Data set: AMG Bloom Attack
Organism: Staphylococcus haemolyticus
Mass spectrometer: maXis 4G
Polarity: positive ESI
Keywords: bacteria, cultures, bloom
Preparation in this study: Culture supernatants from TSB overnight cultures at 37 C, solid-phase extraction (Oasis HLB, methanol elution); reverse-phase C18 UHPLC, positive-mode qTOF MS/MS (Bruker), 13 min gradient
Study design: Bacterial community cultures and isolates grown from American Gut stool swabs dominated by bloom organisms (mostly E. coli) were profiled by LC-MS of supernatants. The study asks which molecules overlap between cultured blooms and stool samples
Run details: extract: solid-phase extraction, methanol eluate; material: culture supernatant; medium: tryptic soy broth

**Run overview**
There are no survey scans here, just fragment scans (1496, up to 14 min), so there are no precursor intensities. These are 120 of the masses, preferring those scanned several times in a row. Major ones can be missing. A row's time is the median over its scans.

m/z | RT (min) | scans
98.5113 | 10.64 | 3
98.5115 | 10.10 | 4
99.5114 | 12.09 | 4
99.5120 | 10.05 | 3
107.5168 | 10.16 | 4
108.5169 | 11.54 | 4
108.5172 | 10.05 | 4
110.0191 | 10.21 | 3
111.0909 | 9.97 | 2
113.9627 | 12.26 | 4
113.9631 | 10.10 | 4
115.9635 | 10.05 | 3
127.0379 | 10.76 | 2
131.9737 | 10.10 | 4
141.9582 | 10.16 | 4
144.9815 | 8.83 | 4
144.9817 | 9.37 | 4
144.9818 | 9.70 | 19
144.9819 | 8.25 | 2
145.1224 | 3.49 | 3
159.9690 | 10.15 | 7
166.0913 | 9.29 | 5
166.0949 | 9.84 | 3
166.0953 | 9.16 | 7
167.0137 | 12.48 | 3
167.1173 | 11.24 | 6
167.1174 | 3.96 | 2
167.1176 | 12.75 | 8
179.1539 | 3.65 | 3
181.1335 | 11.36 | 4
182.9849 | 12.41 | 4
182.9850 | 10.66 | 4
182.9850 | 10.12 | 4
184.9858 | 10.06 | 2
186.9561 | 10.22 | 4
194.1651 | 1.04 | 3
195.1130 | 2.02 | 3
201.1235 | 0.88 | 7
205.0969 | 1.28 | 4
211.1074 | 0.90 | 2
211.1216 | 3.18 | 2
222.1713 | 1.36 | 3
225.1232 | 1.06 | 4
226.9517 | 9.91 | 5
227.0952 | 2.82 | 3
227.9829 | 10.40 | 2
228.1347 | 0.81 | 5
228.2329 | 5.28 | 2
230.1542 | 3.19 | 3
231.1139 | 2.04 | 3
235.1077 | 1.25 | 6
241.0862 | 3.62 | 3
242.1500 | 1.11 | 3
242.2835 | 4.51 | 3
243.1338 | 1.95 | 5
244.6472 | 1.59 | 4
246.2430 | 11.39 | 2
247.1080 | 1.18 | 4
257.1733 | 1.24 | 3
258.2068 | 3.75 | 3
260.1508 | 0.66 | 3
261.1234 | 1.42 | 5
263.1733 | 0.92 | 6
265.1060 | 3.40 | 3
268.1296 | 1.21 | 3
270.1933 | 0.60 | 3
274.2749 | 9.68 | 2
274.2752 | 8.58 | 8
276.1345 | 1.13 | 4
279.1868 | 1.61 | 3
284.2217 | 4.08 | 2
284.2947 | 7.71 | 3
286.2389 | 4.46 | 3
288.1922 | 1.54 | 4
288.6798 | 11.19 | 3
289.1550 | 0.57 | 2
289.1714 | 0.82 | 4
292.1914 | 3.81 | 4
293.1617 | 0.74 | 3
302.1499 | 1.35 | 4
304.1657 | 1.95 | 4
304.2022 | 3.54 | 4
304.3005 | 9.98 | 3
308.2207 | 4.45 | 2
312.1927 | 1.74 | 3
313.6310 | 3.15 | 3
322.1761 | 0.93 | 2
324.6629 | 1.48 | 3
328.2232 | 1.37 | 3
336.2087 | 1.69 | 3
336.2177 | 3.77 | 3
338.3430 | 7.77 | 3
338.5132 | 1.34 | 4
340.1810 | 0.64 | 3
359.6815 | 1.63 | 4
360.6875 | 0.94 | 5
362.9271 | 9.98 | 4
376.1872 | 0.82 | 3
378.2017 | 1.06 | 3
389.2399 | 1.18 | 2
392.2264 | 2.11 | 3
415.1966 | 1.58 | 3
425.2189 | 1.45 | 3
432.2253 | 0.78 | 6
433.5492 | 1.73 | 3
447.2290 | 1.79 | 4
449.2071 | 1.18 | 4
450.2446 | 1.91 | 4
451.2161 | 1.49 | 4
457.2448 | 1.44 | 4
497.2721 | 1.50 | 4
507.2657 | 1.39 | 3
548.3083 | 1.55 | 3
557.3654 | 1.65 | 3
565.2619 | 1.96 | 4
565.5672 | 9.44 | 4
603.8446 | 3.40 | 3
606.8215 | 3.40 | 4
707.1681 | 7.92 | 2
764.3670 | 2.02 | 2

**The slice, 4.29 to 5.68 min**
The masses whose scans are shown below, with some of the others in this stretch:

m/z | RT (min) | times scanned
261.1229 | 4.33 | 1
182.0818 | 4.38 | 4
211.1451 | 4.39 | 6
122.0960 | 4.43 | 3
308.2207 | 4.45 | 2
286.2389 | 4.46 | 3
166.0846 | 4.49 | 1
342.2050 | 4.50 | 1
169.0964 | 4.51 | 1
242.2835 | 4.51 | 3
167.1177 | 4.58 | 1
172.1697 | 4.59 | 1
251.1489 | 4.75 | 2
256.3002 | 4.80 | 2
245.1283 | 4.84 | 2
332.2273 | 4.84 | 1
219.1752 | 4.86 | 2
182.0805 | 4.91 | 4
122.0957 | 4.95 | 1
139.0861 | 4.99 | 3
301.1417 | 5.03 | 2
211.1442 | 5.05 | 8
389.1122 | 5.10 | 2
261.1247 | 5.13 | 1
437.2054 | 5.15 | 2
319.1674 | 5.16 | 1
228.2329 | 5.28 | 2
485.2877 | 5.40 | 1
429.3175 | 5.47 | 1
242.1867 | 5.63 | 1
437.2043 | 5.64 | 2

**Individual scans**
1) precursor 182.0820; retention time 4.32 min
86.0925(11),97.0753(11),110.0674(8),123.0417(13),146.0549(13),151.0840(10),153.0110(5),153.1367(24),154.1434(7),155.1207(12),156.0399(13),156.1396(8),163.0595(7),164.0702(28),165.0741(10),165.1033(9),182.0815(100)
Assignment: Best ion formula, uncertain: C9H12NO3+.

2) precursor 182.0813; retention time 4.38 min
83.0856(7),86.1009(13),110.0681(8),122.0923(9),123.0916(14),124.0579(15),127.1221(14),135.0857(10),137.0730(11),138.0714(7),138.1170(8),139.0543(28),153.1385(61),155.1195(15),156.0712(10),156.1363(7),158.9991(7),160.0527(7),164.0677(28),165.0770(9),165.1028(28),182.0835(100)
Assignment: By mass alone: 83.0856 C6H11+. Formula: undetermined. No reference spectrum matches.

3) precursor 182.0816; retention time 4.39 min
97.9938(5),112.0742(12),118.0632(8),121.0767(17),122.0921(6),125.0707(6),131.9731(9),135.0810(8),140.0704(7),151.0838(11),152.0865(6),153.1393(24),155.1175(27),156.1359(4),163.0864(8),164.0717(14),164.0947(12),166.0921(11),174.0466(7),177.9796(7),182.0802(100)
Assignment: Best ion formula, uncertain: C9H12NO3+. This scan alone may not settle the call.

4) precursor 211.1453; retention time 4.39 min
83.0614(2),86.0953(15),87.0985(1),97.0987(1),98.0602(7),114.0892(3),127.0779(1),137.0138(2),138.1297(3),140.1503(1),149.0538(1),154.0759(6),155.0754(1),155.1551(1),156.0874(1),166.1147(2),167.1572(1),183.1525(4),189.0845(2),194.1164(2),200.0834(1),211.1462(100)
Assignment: By mass alone: 155.1551 C9H19N2+, 83.0614 C4H7N2+. Formula: undetermined. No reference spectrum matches.

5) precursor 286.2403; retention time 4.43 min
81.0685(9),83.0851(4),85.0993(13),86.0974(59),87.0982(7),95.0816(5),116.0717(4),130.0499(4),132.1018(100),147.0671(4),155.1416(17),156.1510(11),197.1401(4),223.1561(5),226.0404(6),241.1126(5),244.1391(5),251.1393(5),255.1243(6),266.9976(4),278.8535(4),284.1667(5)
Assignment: C16H32NO3+; most likely C16H31NO3 as [M+H]+. No structure assigned. This scan alone may not settle the call.
Annotated peaks:
  155.1416: C10H19O+
  132.1018: C6H14NO2+
  130.0499: C5H8NO3+
  116.0717: C5H10NO2+
  86.0974: C5H12N+
  85.0993: C6H13+
  83.0851: C6H11+
  81.0685: C6H9+
Chance of each structure for C16H31NO3 [M+H]+:
  0.15 Leu-C10:0, CCCCCCCCCC(=O)NC(CC(C)C)C(=O)O
  0.03 2-(decanoylamino)-3-methylpentanoic acid, CCCCCCCCCC(=O)NC(C(=O)O)C(C)CC (in silico)
  0.82 other

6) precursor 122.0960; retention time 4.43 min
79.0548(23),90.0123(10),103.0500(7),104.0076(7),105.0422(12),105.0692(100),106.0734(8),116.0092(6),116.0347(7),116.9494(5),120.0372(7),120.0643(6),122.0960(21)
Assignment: Ion formula C8H12N+; adduct and structure open. This scan alone may not settle the call.
Annotated peaks:
  122.0960: C8H12N+ precursor
  105.0692: C8H9+ loss of NH3
  79.0548: C6H7+ loss of C2H5N

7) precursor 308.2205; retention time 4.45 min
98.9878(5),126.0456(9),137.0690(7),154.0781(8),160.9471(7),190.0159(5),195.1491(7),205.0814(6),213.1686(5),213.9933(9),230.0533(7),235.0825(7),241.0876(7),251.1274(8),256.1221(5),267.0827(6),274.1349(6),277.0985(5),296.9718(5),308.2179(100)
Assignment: Elutes with scan 5, and the two masses fit one molecule, C16H31NO3, as [M+H]+ there and [M+Na]+ here. So this ion is probably C16H31NNaO3+.

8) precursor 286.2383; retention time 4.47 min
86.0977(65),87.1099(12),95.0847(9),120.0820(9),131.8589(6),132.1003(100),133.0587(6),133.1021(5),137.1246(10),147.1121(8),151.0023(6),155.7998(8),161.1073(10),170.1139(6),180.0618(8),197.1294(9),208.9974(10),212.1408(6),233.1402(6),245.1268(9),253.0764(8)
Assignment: Tentatively Leu-C10:0, CCCCCCCCCC(=O)NC(CC(C)C)C(=O)O or a related isomer (C16H31NO3, [M+H]+). Likely class: Carboxylic acids and derivatives.
Annotated peaks:
  132.1003: C6H14NO2+
  120.0820: C8H10N+
  95.0847: C7H11+
  86.0977: C5H12N+

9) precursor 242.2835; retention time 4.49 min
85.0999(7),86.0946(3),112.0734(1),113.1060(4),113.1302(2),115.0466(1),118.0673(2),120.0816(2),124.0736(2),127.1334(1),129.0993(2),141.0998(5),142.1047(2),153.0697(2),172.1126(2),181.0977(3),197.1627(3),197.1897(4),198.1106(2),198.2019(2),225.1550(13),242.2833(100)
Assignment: Best ion formula, uncertain: C16H36N+.

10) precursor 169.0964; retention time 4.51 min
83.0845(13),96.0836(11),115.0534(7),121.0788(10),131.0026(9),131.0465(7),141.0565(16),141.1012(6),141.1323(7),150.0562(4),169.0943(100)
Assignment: Mass differences fit CO to 141.1012. By mass alone: 83.0845 C6H11+. Formula: undetermined. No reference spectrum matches.

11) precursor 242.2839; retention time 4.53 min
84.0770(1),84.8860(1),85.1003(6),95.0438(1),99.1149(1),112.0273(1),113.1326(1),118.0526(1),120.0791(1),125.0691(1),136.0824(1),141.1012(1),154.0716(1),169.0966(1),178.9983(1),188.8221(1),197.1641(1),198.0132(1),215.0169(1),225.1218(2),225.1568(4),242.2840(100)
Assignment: Ion formula C16H36N+; adduct and structure open.

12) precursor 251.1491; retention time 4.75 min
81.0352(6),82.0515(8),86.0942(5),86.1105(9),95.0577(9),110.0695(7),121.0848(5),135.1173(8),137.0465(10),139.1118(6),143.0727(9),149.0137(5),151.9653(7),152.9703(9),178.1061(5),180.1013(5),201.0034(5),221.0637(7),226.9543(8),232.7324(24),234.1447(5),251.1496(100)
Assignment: Best ion formula, uncertain: C12H19N4O2+. This scan alone may not settle the call.

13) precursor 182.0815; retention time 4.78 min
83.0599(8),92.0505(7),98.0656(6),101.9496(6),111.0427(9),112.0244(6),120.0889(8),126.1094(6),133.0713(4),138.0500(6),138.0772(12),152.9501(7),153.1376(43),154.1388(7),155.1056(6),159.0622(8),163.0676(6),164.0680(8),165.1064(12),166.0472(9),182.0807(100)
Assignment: Best ion formula, uncertain: C9H12NO3+. This scan alone may not settle the call.

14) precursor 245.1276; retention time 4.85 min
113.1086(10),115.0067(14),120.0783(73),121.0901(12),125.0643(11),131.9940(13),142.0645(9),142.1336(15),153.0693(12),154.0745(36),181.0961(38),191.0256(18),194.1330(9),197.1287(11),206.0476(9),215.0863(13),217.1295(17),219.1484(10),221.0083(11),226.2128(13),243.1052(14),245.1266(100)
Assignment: Ion formula C14H17N2O2+; adduct and structure open. This scan alone may not settle the call.

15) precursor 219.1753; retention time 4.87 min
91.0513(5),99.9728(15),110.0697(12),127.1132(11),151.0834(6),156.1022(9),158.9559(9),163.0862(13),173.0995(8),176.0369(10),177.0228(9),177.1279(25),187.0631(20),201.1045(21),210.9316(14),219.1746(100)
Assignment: Best ion formula, uncertain: C15H23O+. This scan alone may not settle the call.

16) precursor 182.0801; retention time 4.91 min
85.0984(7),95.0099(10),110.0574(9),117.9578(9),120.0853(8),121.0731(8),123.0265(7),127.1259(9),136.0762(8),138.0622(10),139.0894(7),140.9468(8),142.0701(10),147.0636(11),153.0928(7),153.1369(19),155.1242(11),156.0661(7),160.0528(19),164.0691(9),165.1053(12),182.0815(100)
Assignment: Best ion formula, uncertain: C9H12NO3+. This scan alone may not settle the call.

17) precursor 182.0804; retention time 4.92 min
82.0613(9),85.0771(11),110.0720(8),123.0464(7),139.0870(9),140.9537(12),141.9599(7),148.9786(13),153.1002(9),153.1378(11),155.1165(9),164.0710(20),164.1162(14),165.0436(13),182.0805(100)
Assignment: Best ion formula, uncertain: C9H12NO3+. This scan alone may not settle the call.

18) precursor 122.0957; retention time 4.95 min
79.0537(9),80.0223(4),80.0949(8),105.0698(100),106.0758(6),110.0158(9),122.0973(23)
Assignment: Ion formula C8H12N+; adduct and structure open.
Annotated peaks:
  122.0973: C8H12N+ precursor
  105.0698: C8H9+ loss of NH3
  79.0537: C6H7+ loss of C2H5N

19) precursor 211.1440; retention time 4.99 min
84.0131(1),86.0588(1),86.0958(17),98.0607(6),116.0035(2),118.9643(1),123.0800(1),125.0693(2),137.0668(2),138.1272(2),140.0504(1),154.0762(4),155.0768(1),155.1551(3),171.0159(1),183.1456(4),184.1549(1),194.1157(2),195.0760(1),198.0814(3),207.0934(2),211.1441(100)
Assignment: Tentatively Cyclo(proline-leucine), CC(C)CC1NC(=O)C2CCCN2C1=O or a related isomer (C11H18N2O2, [M+H]+).
Annotated peaks:
  211.1441: C11H19N2O2+ precursor
  194.1157: C11H16NO2+ loss of NH3
  155.1551: C9H19N2+ loss of C2O2
  138.1272: C9H16N+ loss of C2H3NO2
  125.0693: C6H9N2O+ loss of C5H10O
  123.0800: C8H11O+ loss of C3H8N2O
  98.0607: C5H8NO+
  86.0958: C5H12N+
  86.0588: C4H8NO+
Chance of each structure for C11H18N2O2 [M+H]+:
  0.34 Cyclo(proline-leucine), CC(C)CC1NC(=O)C2CCCN2C1=O
  0.08 CCCCC1NC(=O)C2CCCN2C1=O
  0.58 other

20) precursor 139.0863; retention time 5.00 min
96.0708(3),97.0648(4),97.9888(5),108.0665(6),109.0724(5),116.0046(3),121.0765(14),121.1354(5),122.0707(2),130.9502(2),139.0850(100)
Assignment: C7H11N2O+; most likely C7H10N2O as [M+H]+. No structure assigned.

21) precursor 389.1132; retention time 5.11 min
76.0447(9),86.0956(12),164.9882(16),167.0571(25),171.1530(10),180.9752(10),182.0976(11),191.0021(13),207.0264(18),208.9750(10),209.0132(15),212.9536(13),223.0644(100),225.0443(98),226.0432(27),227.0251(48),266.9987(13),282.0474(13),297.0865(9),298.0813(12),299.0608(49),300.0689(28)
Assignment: Best ion formula, uncertain: C22H17N2O5+.
Annotated peaks:
  297.0865: C16H13N2O4+ loss of C6H4O
  207.0264: C10H7O5+
  182.0976: C13H12N+

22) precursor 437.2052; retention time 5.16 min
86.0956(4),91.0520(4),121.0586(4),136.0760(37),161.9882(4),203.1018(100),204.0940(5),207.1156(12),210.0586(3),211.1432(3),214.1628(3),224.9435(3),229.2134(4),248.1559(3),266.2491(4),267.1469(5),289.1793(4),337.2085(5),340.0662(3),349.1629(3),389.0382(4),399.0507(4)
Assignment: C20H29N4O7+; most likely C20H28N4O7 as [M+H]+. No structure assigned. This scan alone may not settle the call.
Annotated peaks:
  337.2085: C18H29N2O4+ loss of C2N2O3
  207.1156: C16H15+
  203.1018: C8H15N2O4+
  136.0760: C8H10NO+
  86.0956: C5H12N+
Chance of each structure for C20H28N4O7 [M+H]+:
  0.17 CC(N)C(=O)NC(Cc1ccc(O)cc1)C(=O)N1CCCC1C(=O)NC(CO)C(=O)O (in silico)
  0.83 other

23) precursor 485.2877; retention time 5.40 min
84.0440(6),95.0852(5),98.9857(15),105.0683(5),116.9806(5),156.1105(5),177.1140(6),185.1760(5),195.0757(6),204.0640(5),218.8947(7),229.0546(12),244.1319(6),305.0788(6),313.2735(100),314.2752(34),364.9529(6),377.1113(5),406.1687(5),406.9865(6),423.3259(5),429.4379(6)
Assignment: Probably LPG 16:0, C22H45O9P, as [M+H]+.
Annotated peaks:
  313.2735: C19H37O3+
  195.0757: C7H16O4P+
  116.9806: C3HO5+
  105.0683: C8H9+
  95.0852: C7H11+

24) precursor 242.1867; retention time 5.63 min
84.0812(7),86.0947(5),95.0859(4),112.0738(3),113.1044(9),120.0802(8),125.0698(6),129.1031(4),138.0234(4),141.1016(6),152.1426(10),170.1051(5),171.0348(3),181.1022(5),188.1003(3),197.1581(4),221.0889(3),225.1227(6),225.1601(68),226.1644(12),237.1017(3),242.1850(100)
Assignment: Best ion formula, uncertain: C12H24N3O2+.
Annotated peaks:
  242.1850: C12H24N3O2+ precursor
  225.1601: C12H21N2O2+ loss of NH3
  152.1426: C10H18N+ loss of C2H6N2O2
  141.1016: C7H13N2O+
  129.1031: C6H13N2O+
  125.0698: C6H9N2O+
  120.0802: C8H10N+
  112.0738: C6H10NO+
  95.0859: C7H11+
  86.0947: C5H12N+
  84.0812: C5H10N+

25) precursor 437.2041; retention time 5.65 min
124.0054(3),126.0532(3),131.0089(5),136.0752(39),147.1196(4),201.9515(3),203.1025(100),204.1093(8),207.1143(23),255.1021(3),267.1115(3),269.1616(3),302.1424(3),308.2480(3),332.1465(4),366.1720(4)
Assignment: C20H29N4O7+; most likely C20H28N4O7 as [M+H]+. No structure assigned.
Annotated peaks:
  203.1025: C8H15N2O4+
  136.0752: C8H10NO+
  131.0089: C3H3N2O4+
Chance of each structure for C20H28N4O7 [M+H]+:
  0.21 CC(N)C(=O)NC(Cc1ccc(O)cc1)C(=O)N1CCCC1C(=O)NC(CO)C(=O)O (in silico)
  0.79 other

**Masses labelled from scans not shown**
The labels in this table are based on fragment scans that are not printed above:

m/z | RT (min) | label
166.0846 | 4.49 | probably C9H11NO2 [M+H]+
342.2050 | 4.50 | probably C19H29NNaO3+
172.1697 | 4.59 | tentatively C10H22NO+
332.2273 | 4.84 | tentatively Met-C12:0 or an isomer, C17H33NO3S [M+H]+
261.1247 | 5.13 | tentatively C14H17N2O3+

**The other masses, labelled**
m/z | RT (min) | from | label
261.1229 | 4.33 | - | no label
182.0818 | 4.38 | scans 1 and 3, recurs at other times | tentatively C9H12NO3+ (perhaps background, or a peak's tail)
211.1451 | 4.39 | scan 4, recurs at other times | no label (perhaps background, or a peak's tail)
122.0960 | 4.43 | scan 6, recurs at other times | probably C8H12N+ (perhaps background, or a peak's tail)
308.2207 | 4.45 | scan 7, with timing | probably [M+Na]+ of the molecule that gives 286.2389 (tentatively Leu-C10:0 or an isomer)
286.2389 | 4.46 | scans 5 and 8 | tentatively Leu-C10:0 or an isomer, C16H31NO3 [M+H]+
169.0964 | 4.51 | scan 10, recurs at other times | no label (perhaps background, or a peak's tail)
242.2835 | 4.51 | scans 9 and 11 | tentatively C16H36N+
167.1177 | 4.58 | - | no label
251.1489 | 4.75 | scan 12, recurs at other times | tentatively C12H19N4O2+ (perhaps background, or a peak's tail)
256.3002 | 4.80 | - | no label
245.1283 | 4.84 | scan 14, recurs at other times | probably C14H17N2O2+ (perhaps background, or a peak's tail)
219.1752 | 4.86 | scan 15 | tentatively C15H23O+
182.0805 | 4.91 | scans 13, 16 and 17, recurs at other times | tentatively C9H12NO3+ (perhaps background, or a peak's tail)
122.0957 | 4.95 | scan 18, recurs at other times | C8H12N+ (perhaps background, or a peak's tail)
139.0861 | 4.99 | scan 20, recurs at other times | probably C7H10N2O [M+H]+ (perhaps background, or a peak's tail)
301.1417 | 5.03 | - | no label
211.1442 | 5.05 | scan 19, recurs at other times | tentatively Cyclo(proline-leucine) or an isomer, C11H18N2O2 [M+H]+ (perhaps background, or a peak's tail)
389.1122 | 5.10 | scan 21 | tentatively C22H17N2O5+
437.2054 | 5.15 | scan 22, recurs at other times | probably C20H28N4O7 [M+H]+ (perhaps background, or a peak's tail)
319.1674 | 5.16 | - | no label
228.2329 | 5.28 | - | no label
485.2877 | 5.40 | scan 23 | likely LPG 16:0, C22H45O9P [M+H]+
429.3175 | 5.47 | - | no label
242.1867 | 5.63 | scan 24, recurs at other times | tentatively C12H24N3O2+ (perhaps background, or a peak's tail)
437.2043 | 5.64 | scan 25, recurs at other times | probably C20H28N4O7 [M+H]+ (perhaps background, or a peak's tail)

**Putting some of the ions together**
- At 4.46 min, 2 masses probably come from one molecule, tentatively Leu-C10:0 or an isomer (C16H31NO3): 286.2389 [M+H]+ and 308.2207 [M+Na]+.